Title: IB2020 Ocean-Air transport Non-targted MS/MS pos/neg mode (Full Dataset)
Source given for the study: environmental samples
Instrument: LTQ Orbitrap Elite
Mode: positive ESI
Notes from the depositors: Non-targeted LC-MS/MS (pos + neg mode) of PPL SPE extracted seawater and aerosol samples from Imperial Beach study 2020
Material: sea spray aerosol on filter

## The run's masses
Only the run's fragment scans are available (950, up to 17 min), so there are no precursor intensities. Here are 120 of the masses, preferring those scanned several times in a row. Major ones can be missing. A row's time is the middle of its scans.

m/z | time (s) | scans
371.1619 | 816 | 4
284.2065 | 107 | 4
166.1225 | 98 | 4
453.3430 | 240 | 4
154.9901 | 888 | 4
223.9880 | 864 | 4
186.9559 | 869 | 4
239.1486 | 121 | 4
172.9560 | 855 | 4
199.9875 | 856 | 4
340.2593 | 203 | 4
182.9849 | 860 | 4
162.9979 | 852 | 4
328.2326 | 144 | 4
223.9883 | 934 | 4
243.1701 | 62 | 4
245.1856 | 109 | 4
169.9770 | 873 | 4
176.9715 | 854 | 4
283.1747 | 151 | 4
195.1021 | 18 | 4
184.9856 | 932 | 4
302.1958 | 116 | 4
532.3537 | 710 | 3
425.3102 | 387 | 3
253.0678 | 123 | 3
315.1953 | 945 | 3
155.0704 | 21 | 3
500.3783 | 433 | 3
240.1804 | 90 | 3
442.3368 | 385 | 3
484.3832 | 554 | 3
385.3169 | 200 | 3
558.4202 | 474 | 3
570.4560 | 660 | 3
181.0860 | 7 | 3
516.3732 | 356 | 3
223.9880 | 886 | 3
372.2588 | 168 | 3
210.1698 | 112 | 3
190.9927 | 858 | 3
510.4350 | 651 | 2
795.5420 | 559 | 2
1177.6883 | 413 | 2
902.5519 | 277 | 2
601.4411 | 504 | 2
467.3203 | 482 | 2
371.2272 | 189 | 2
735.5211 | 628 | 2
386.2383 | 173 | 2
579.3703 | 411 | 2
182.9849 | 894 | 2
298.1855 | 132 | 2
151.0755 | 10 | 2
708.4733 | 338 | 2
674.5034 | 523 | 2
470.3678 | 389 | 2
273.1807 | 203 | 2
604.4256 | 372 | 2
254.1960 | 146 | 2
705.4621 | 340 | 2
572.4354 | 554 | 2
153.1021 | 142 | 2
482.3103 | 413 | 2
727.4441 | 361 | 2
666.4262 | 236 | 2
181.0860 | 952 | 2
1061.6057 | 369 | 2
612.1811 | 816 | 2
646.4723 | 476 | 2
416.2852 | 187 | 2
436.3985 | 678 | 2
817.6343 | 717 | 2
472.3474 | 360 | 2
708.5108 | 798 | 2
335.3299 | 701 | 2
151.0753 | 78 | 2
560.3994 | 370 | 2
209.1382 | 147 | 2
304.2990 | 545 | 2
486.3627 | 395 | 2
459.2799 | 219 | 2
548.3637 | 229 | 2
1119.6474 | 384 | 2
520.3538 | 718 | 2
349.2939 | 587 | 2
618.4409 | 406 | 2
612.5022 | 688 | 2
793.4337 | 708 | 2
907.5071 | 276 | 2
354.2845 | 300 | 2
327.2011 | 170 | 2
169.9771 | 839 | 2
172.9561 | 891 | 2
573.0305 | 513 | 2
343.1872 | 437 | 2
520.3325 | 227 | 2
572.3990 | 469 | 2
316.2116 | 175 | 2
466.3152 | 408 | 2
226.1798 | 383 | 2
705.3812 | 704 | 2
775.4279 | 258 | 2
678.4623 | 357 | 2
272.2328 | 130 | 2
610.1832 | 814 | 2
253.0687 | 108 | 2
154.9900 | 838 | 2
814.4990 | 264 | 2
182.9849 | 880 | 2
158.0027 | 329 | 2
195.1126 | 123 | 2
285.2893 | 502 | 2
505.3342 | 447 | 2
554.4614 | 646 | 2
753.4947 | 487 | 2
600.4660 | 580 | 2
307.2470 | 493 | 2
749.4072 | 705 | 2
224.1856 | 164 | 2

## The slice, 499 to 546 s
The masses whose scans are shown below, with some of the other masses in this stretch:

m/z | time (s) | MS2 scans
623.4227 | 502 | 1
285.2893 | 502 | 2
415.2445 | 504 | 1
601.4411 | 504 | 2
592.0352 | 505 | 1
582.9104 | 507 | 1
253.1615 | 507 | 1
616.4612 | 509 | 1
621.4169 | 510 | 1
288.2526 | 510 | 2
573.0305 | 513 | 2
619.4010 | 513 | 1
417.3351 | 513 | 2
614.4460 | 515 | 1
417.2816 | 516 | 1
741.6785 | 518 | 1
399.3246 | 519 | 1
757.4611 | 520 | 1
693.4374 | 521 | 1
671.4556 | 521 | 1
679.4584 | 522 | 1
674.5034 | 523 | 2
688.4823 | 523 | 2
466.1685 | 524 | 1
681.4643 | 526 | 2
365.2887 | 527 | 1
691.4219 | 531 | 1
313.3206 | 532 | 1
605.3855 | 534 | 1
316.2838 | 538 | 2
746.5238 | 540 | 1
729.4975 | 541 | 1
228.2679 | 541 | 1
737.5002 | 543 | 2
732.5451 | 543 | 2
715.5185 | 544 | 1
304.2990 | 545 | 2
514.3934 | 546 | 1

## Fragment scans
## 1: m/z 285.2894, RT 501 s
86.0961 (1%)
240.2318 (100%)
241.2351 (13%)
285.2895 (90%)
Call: Ion C17H37N2O+, likely [M+H]+ of C17H36N2O; structure open.
Ranked candidates for C17H36N2O [M+H]+:
  N-[3-(Dimethylamino)propyl]dodecanamide, CCCCCCCCCCCC(=O)NCCCN(C)C 40%
  N-[2-(dimethylamino)ethyl]tridecanamide, CCCCCCCCCCCCC(=O)NCCN(C)C 7%
  N-[3-(ethylamino)propyl]dodecanamide, CCCCCCCCCCCC(=O)NCCCNCC 6%
  other 47%
Peak formulas, by exact mass:
  285.2895 C17H37N2O+ precursor
  240.2318 C15H30NO+ (C2H7N lost)

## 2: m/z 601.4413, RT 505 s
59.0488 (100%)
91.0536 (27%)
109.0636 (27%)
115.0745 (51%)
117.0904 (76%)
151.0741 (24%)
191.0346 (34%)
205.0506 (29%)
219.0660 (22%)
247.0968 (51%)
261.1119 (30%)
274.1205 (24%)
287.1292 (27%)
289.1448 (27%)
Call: Fragments with one fitting formula: 117.0904 C6H13O2+, 91.0536 C7H7+, 59.0488 C3H7O+. Often a marker: 91.0536 (benzyl or tropylium); isomers are possible.

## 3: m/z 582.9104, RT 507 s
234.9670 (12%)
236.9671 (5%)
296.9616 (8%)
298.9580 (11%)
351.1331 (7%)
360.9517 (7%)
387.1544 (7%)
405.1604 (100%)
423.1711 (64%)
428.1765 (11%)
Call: Likely inorganic or metal-containing ion. A better scan would help confirm this.

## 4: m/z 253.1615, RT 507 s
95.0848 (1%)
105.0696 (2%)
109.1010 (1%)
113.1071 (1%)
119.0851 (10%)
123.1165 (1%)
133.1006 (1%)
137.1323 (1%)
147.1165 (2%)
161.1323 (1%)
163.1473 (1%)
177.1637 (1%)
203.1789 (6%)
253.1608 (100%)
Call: Tentative formulas, best first: C15H25OS+, score 0.66. Under C15H25OS+: fragments: 203.1789 C15H23+, 177.1637 C13H21+, 163.1473 C12H19+, 161.1323 C12H17+, 147.1165 C11H15+, 137.1323 C10H17+, 133.1006 C10H13+, 123.1165 C9H15+, 119.0851 C9H11+, 109.1010 C8H13+, 105.0696 C8H9+, 95.0848 C7H11+.

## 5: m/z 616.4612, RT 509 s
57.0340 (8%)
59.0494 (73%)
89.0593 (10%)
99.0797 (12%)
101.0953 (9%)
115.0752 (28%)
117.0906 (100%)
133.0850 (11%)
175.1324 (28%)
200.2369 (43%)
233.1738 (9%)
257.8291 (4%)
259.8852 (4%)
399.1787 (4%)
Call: Composition C30H66NO11+; not identified further. Likely class: Organooxygen compounds.
Peak formulas, by exact mass:
  233.1738 C12H25O4+
  200.2369 C13H30N+
  175.1324 C9H19O3+
  133.0850 C6H13O3+
  117.0906 C6H13O2+
  115.0752 C6H11O2+
  101.0953 C6H13O+
  99.0797 C6H11O+
  89.0593 C4H9O2+
  59.0494 C3H7O+
  57.0340 C3H5O+

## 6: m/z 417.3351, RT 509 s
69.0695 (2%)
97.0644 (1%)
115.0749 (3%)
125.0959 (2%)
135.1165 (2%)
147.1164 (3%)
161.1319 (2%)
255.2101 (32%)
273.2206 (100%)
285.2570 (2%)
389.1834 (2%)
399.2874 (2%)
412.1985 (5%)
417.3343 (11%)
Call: Putatively Tigogenin (C27H44O3, [M+H]+): CC1CCC2(OC1)OC1CC3C4CCC5CC(O)CCC5(C)C4CCC3(C)C1C2C.
Peak formulas, by exact mass:
  417.3343 C27H45O3+ precursor
  285.2570 C21H33+ (C6H12O3 lost)
  273.2206 C19H29O+ (C8H16O2 lost)
  255.2101 C19H27+ (C8H18O3 lost)
  161.1319 C12H17+
  147.1164 C11H15+
  135.1165 C10H15+
  125.0959 C8H13O+
  115.0749 C6H11O2+
  97.0644 C6H9O+
  69.0695 C5H9+

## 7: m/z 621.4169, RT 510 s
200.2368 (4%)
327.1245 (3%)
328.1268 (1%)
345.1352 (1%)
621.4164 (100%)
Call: Composition C30H62NaO11+; not identified further. Another ion of the same compound would help confirm this.

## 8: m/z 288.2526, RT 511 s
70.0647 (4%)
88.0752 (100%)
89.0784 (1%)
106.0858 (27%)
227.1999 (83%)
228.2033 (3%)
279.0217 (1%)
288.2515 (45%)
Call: [M+H]+ of C16H33NO3: Lauryl diethanolamide, CCCCCCCCCCCC(=O)N(CCO)CCO, or an isomer much like it. Likely class: Fatty Acyls.
Ranked candidates for C16H33NO3 [M+H]+:
  Lauryl diethanolamide, CCCCCCCCCCCC(=O)N(CCO)CCO 15%
  other 85%
Peak formulas, by exact mass:
  288.2515 C16H34NO3+ precursor
  227.1999 C14H27O2+ (C2H7NO lost)
  106.0858 C4H12NO2+ (C12H22O lost)
  88.0752 C4H10NO+
  70.0647 C4H8N+

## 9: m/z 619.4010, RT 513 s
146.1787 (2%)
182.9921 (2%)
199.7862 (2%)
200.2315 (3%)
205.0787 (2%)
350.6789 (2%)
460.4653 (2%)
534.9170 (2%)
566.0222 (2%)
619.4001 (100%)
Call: Composition C30H60NaO11+; not identified further. Another ion of the same compound would help confirm this.

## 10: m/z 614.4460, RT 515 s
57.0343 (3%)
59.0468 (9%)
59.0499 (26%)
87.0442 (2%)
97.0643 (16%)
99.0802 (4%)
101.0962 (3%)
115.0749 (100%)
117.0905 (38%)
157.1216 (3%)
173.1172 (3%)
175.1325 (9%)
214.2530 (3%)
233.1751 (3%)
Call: Ion C30H64NO11+, likely [M+NH4]+ of C30H60O11; structure open. Likely class: Organooxygen compounds.
Ranked candidates for C30H60O11 [M+NH4]+:
  CC(O)COC(C)COC(C)COC(C)COC(C)COC(C)COC(C)COC(C)COC(C)COCC1CO1 (in silico) 13%
  other 87%
Peak formulas, by exact mass:
  175.1325 C9H19O3+
  117.0905 C6H13O2+
  115.0749 C6H11O2+
  97.0643 C6H9O+
  59.0499 C3H7O+

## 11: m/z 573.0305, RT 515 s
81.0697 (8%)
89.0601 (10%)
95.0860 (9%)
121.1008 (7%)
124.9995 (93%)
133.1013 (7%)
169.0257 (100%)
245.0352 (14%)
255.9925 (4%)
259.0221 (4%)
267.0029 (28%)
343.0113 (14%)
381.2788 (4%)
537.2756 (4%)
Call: Fragments with one fitting formula: 133.1013 C10H13+, 121.1008 C9H13+, 89.0601 C4H9O2+, 81.0697 C6H9+.

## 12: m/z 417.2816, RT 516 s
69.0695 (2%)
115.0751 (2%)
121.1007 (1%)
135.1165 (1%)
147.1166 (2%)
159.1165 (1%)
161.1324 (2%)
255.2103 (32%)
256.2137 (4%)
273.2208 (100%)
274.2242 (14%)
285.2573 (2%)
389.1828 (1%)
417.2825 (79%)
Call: Ion C20H42NaO7+, likely [M+Na]+ of C20H42O7; structure open. Another ion of the same compound would help confirm this.
Peak formulas, by exact mass:
  417.2825 C20H42NaO7+ precursor
  273.2208 C19H29O+

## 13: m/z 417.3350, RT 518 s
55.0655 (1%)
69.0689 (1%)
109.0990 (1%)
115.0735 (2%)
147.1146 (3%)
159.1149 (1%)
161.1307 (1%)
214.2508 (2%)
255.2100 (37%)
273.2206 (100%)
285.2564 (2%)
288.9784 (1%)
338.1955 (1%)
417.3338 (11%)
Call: Tigogenin, C27H44O3, [M+H]+, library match (level 2). SMILES OC1CCC2(C)C(CCC3C2CCC2(C)C3CC3OC4(CCC(C)CO4)C(C)C32)C1 Stereochemistry is not determined.
Peak formulas, by exact mass:
  417.3338 C27H45O3+ precursor
  285.2564 C21H33+ (C6H12O3 lost)
  273.2206 C19H29O+ (C8H16O2 lost)
  255.2100 C19H27+ (C8H18O3 lost)
  69.0689 C5H9+

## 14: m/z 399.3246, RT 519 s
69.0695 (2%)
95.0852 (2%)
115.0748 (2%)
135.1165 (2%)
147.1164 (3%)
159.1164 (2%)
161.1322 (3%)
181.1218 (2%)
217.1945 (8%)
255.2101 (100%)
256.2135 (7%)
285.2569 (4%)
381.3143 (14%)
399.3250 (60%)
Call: Composition C27H43O2+; not identified further.
Peak formulas, by exact mass:
  399.3250 C27H43O2+ precursor
  381.3143 C27H41O+ (H2O lost)
  255.2101 C19H27+ (C8H16O2 lost)
  217.1945 C16H25+ (C11H18O2 lost)

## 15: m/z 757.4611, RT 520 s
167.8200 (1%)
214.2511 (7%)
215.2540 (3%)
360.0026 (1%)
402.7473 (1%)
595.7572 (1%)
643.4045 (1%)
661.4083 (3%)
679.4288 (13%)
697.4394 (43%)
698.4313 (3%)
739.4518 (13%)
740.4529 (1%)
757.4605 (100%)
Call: Mass differences fit H2O to 739.4518, C2H4O2 to 697.4394. Tentative formulas, best first: C42H65N2O10+, score 0.65. The first would be C42H64N2O10 as [M+H]+. Under C42H65N2O10+: fragments: 739.4518 C42H63N2O9+, 697.4394 C40H61N2O8+, 679.4288 C40H59N2O7+, 661.4083 C41H57O7+.

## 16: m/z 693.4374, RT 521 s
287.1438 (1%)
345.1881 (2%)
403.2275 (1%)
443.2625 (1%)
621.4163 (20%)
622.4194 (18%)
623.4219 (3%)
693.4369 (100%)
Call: Composition C33H66NaO13+; not identified further. Another ion of the same compound would help confirm this.

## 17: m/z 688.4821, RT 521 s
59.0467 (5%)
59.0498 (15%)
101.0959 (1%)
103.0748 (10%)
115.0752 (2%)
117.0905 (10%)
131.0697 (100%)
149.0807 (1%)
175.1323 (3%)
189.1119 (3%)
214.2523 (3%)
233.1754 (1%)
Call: Ion C33H70NO13+, likely [M+NH4]+ of C33H66O13; structure open.
Ranked candidates for C33H66O13 [M+NH4]+:
  CC(O)COC(C)COC(C)COC(C)COC(C)COC(C)COC(C)COC(C)COC(C)COC(C)COC(C)C(=O)O (in silico) 12%
  CC(O)COC(C)COC(C)COC(C)COC(C)COC(C)COC(C)COC(C)COC(C)COC(C)COCCC(=O)O 6%
  other 82%
Peak formulas, by exact mass:
  131.0697 C6H11O3+
  117.0905 C6H13O2+
  103.0748 C5H11O2+
  59.0498 C3H7O+

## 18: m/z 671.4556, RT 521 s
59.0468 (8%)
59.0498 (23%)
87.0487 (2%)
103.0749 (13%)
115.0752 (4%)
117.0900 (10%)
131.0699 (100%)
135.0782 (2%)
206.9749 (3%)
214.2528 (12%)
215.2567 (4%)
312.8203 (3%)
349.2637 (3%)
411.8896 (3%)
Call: Appears at about the same time as scan 17, and the two masses fit one molecule, C33H66O13, as [M+NH4]+ there and [M+H]+ here. That would make the ion C33H67O13+.
Peak formulas, by exact mass:
  131.0699 C6H11O3+
  117.0900 C6H13O2+
  103.0749 C5H11O2+
  59.0498 C3H7O+

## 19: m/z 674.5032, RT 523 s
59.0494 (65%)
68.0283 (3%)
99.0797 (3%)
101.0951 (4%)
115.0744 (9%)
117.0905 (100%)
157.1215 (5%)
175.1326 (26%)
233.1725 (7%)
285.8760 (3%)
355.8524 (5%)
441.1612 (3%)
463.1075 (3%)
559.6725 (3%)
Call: Best structure, with high confidence: PPG (11), CC(O)COC(C)COC(C)COC(C)COC(C)COC(C)COC(C)COC(C)COC(C)COC(C)COC(C)CO (C33H68O12, [M+NH4]+). Likely class: Organooxygen compounds.
Ranked candidates for C33H68O12 [M+NH4]+:
  PPG (11), CC(O)COC(C)COC(C)COC(C)COC(C)COC(C)COC(C)COC(C)COC(C)COC(C)COC(C)CO 91%
  other 9%
Peak formulas, by exact mass:
  175.1326 C9H19O3+
  157.1215 C9H17O2+
  117.0905 C6H13O2+
  115.0744 C6H11O2+
  59.0494 C3H7O+

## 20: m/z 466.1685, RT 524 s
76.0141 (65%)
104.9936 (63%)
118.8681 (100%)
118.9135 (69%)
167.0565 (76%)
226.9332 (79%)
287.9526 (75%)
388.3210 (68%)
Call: Ion formula probably C21H25N5NaO6+.

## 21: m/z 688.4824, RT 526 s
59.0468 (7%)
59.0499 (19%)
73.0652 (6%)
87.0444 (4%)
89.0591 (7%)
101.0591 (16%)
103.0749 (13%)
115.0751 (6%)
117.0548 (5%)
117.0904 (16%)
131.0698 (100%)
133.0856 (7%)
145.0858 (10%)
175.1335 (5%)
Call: Ion C33H70NO13+, likely [M+NH4]+ of C33H66O13; structure open.
Ranked candidates for C33H66O13 [M+NH4]+:
  CC(O)COC(C)COC(C)COC(C)COC(C)COC(C)COC(C)COC(C)COC(C)COC(C)COC(C)C(=O)O (in silico) 12%
  CC(O)COC(C)COC(C)COC(C)COC(C)COC(C)COC(C)COC(C)COC(C)COC(C)COCCC(=O)O 6%
  other 82%
Peak formulas, by exact mass:
  145.0858 C7H13O3+
  133.0856 C6H13O3+
  131.0698 C6H11O3+
  117.0904 C6H13O2+
  117.0548 C5H9O3+
  115.0751 C6H11O2+
  103.0749 C5H11O2+
  101.0591 C5H9O2+
  89.0591 C4H9O2+
  73.0652 C4H9O+
  59.0499 C3H7O+

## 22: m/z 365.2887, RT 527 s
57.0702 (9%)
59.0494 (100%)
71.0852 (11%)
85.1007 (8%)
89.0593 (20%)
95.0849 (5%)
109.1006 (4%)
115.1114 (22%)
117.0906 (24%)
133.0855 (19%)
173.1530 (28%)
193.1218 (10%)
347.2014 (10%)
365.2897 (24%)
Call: Ion C19H41O6+, likely [M+H]+ of C19H40O6; structure open.
Ranked candidates for C19H40O6 [M+H]+:
  5,8,11,14-tetramethyl-4,7,10,13,16-pentaoxaicosan-2-ol, CCCCOCC(C)OCC(C)OCC(C)OCC(C)OCC(C)O 7%
  CCCCOC(C)COC(C)COC(C)COC(C)COC(C)CO 6%
  other 87%
Peak formulas, by exact mass:
  365.2897 C19H41O6+ precursor
  193.1218 C12H17O2+
  173.1530 C10H21O2+ (C9H20O4 lost)
  133.0855 C6H13O3+
  117.0906 C6H13O2+
  115.1114 C7H15O+
  109.1006 C8H13+
  95.0849 C7H11+
  89.0593 C4H9O2+
  85.1007 C6H13+
  71.0852 C5H11+
  59.0494 C3H7O+
  57.0702 C4H9+

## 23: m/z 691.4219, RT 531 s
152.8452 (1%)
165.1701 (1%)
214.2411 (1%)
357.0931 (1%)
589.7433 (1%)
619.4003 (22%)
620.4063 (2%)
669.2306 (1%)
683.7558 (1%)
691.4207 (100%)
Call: Ion C33H64NaO13+, likely [M+Na]+ of C33H64O13; structure open. Another ion of the same compound would help confirm this.
Peak formulas, by exact mass:
  691.4207 C33H64NaO13+ precursor
  619.4003 C30H60NaO11+ (C3H4O2 lost)

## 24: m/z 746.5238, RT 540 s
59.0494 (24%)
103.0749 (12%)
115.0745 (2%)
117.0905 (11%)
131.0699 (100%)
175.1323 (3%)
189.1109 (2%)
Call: Ion C36H76NO14+, likely [M+NH4]+ of C36H72O14; structure open.
Ranked candidates for C36H72O14 [M+NH4]+:
  CC(O)COC(C)COC(C)COC(C)COC(C)COC(C)COC(C)COC(C)COC(C)COC(C)COC(C)COCCC(=O)O 16%
  other 84%
Peak formulas, by exact mass:
  131.0699 C6H11O3+
  117.0905 C6H13O2+
  103.0749 C5H11O2+
  59.0494 C3H7O+

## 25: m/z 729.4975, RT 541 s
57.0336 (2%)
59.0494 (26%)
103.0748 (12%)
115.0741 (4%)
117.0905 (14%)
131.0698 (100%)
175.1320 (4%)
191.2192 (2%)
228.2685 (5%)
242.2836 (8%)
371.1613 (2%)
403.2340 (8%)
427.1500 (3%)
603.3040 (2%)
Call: Elutes with scan 24, and the two masses fit one molecule, C36H72O14, as [M+NH4]+ there and [M+H]+ here. The ion is then C36H73O14+.
Peak formulas, by exact mass:
  131.0698 C6H11O3+
  117.0905 C6H13O2+
  103.0748 C5H11O2+
  59.0494 C3H7O+

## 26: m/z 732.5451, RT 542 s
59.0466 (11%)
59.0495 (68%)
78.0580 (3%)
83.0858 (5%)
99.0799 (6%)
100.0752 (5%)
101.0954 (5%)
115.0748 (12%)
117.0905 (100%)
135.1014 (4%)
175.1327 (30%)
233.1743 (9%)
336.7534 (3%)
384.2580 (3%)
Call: [M+NH4]+ of C36H74O13, probably PPG (12), CC(O)COC(C)COC(C)COC(C)COC(C)COC(C)COC(C)COC(C)COC(C)COC(C)COC(C)COC(C)CO. Likely class: Organooxygen compounds.
Ranked candidates for C36H74O13 [M+NH4]+:
  PPG (12), CC(O)COC(C)COC(C)COC(C)COC(C)COC(C)COC(C)COC(C)COC(C)COC(C)COC(C)COC(C)CO 87%
  other 13%
Peak formulas, by exact mass:
  233.1743 C12H25O4+
  175.1327 C9H19O3+
  117.0905 C6H13O2+
  115.0748 C6H11O2+
  101.0954 C6H13O+
  99.0799 C6H11O+
  83.0858 C6H11+
  59.0495 C3H7O+

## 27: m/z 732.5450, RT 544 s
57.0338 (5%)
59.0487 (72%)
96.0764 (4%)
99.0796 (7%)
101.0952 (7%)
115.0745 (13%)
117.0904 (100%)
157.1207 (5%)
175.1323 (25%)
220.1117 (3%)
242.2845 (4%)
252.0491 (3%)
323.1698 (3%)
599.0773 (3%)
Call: Best structure, with high confidence: PPG (12), CC(O)COC(C)COC(C)COC(C)COC(C)COC(C)COC(C)COC(C)COC(C)COC(C)COC(C)COC(C)CO (C36H74O13, [M+NH4]+). Likely class: Organooxygen compounds.
Ranked candidates for C36H74O13 [M+NH4]+:
  PPG (12), CC(O)COC(C)COC(C)COC(C)COC(C)COC(C)COC(C)COC(C)COC(C)COC(C)COC(C)COC(C)CO 92%
  other 8%
Peak formulas, by exact mass:
  242.2845 C16H36N+
  175.1323 C9H19O3+
  117.0904 C6H13O2+
  115.0745 C6H11O2+
  101.0952 C6H13O+
  99.0796 C6H11O+
  59.0487 C3H7O+
  57.0338 C3H5O+

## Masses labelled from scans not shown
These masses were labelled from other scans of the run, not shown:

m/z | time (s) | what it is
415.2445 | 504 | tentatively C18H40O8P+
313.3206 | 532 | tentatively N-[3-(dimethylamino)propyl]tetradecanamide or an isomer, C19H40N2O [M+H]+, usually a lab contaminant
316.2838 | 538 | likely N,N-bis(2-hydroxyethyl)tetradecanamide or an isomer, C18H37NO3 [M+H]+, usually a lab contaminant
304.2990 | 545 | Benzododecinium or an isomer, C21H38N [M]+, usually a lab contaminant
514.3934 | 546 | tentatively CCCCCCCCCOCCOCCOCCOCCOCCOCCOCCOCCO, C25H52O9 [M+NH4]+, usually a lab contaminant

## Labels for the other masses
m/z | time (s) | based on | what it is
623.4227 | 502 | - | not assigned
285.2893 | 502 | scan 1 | probably C17H36N2O [M+H]+
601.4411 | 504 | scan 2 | not assigned
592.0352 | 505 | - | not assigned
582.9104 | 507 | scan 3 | probably an inorganic or metal-containing ion
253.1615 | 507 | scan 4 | not assigned
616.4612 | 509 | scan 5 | C30H66NO11+
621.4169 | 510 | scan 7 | probably C30H62NaO11+
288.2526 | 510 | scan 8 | Lauryl diethanolamide or an isomer, C16H33NO3 [M+H]+, usually a lab contaminant
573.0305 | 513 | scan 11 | not assigned
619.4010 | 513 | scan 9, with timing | probably [M+Na]+ of the molecule that gives 614.4460 (C30H60O11)
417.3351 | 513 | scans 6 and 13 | putatively Tigogenin, C27H44O3 [M+H]+
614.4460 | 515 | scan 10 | probably C30H60O11 [M+NH4]+
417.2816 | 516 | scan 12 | probably C20H42O7 [M+Na]+
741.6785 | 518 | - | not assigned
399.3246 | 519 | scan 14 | C27H43O2+
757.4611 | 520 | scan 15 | not assigned
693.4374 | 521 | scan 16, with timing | probably [M+Na]+ of the molecule that gives 688.4823 (C33H66O13)
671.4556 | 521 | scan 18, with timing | probably [M+H]+ of the molecule that gives 688.4823 (C33H66O13)
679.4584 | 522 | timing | probably [M+Na]+ of the molecule that gives 674.5034 (PPG (11)), usually a lab contaminant
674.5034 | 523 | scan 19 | PPG (11), C33H68O12 [M+NH4]+, usually a lab contaminant
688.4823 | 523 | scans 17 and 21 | probably C33H66O13 [M+NH4]+
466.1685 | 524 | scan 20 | tentatively C21H25N5NaO6+
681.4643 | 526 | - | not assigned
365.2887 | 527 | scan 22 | probably C19H40O6 [M+H]+
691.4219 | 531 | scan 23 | probably C33H64O13 [M+Na]+
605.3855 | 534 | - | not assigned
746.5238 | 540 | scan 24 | probably C36H72O14 [M+NH4]+
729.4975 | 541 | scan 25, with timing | probably [M+H]+ of the molecule that gives 746.5238 (C36H72O14)
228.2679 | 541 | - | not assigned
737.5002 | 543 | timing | probably [M+Na]+ of the molecule that gives 732.5451 (likely PPG (12)), usually a lab contaminant
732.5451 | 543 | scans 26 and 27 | likely PPG (12), C36H74O13 [M+NH4]+, usually a lab contaminant
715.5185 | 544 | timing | probably [M+H]+ of the molecule that gives 732.5451 (likely PPG (12)), usually a lab contaminant

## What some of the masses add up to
- At 515 s, 2 masses probably come from one molecule, C30H60O11: 614.4460 [M+NH4]+ and 619.4010 [M+Na]+.
- At 523 s, 2 masses probably come from one molecule, PPG (11) (C33H68O12), usually a lab contaminant: 674.5034 [M+NH4]+ and 679.4584 [M+Na]+.
- At 523 s, 3 masses probably come from one molecule, C33H66O13: 688.4823 [M+NH4]+, 671.4556 [M+H]+ and 693.4374 [M+Na]+.
- At 540 s, 2 masses probably come from one molecule, C36H72O14: 746.5238 [M+NH4]+ and 729.4975 [M+H]+.
- At 543 s, 3 masses probably come from one molecule, likely PPG (12) (C36H74O13), usually a lab contaminant: 732.5451 [M+NH4]+, 715.5185 [M+H]+ and 737.5002 [M+Na]+.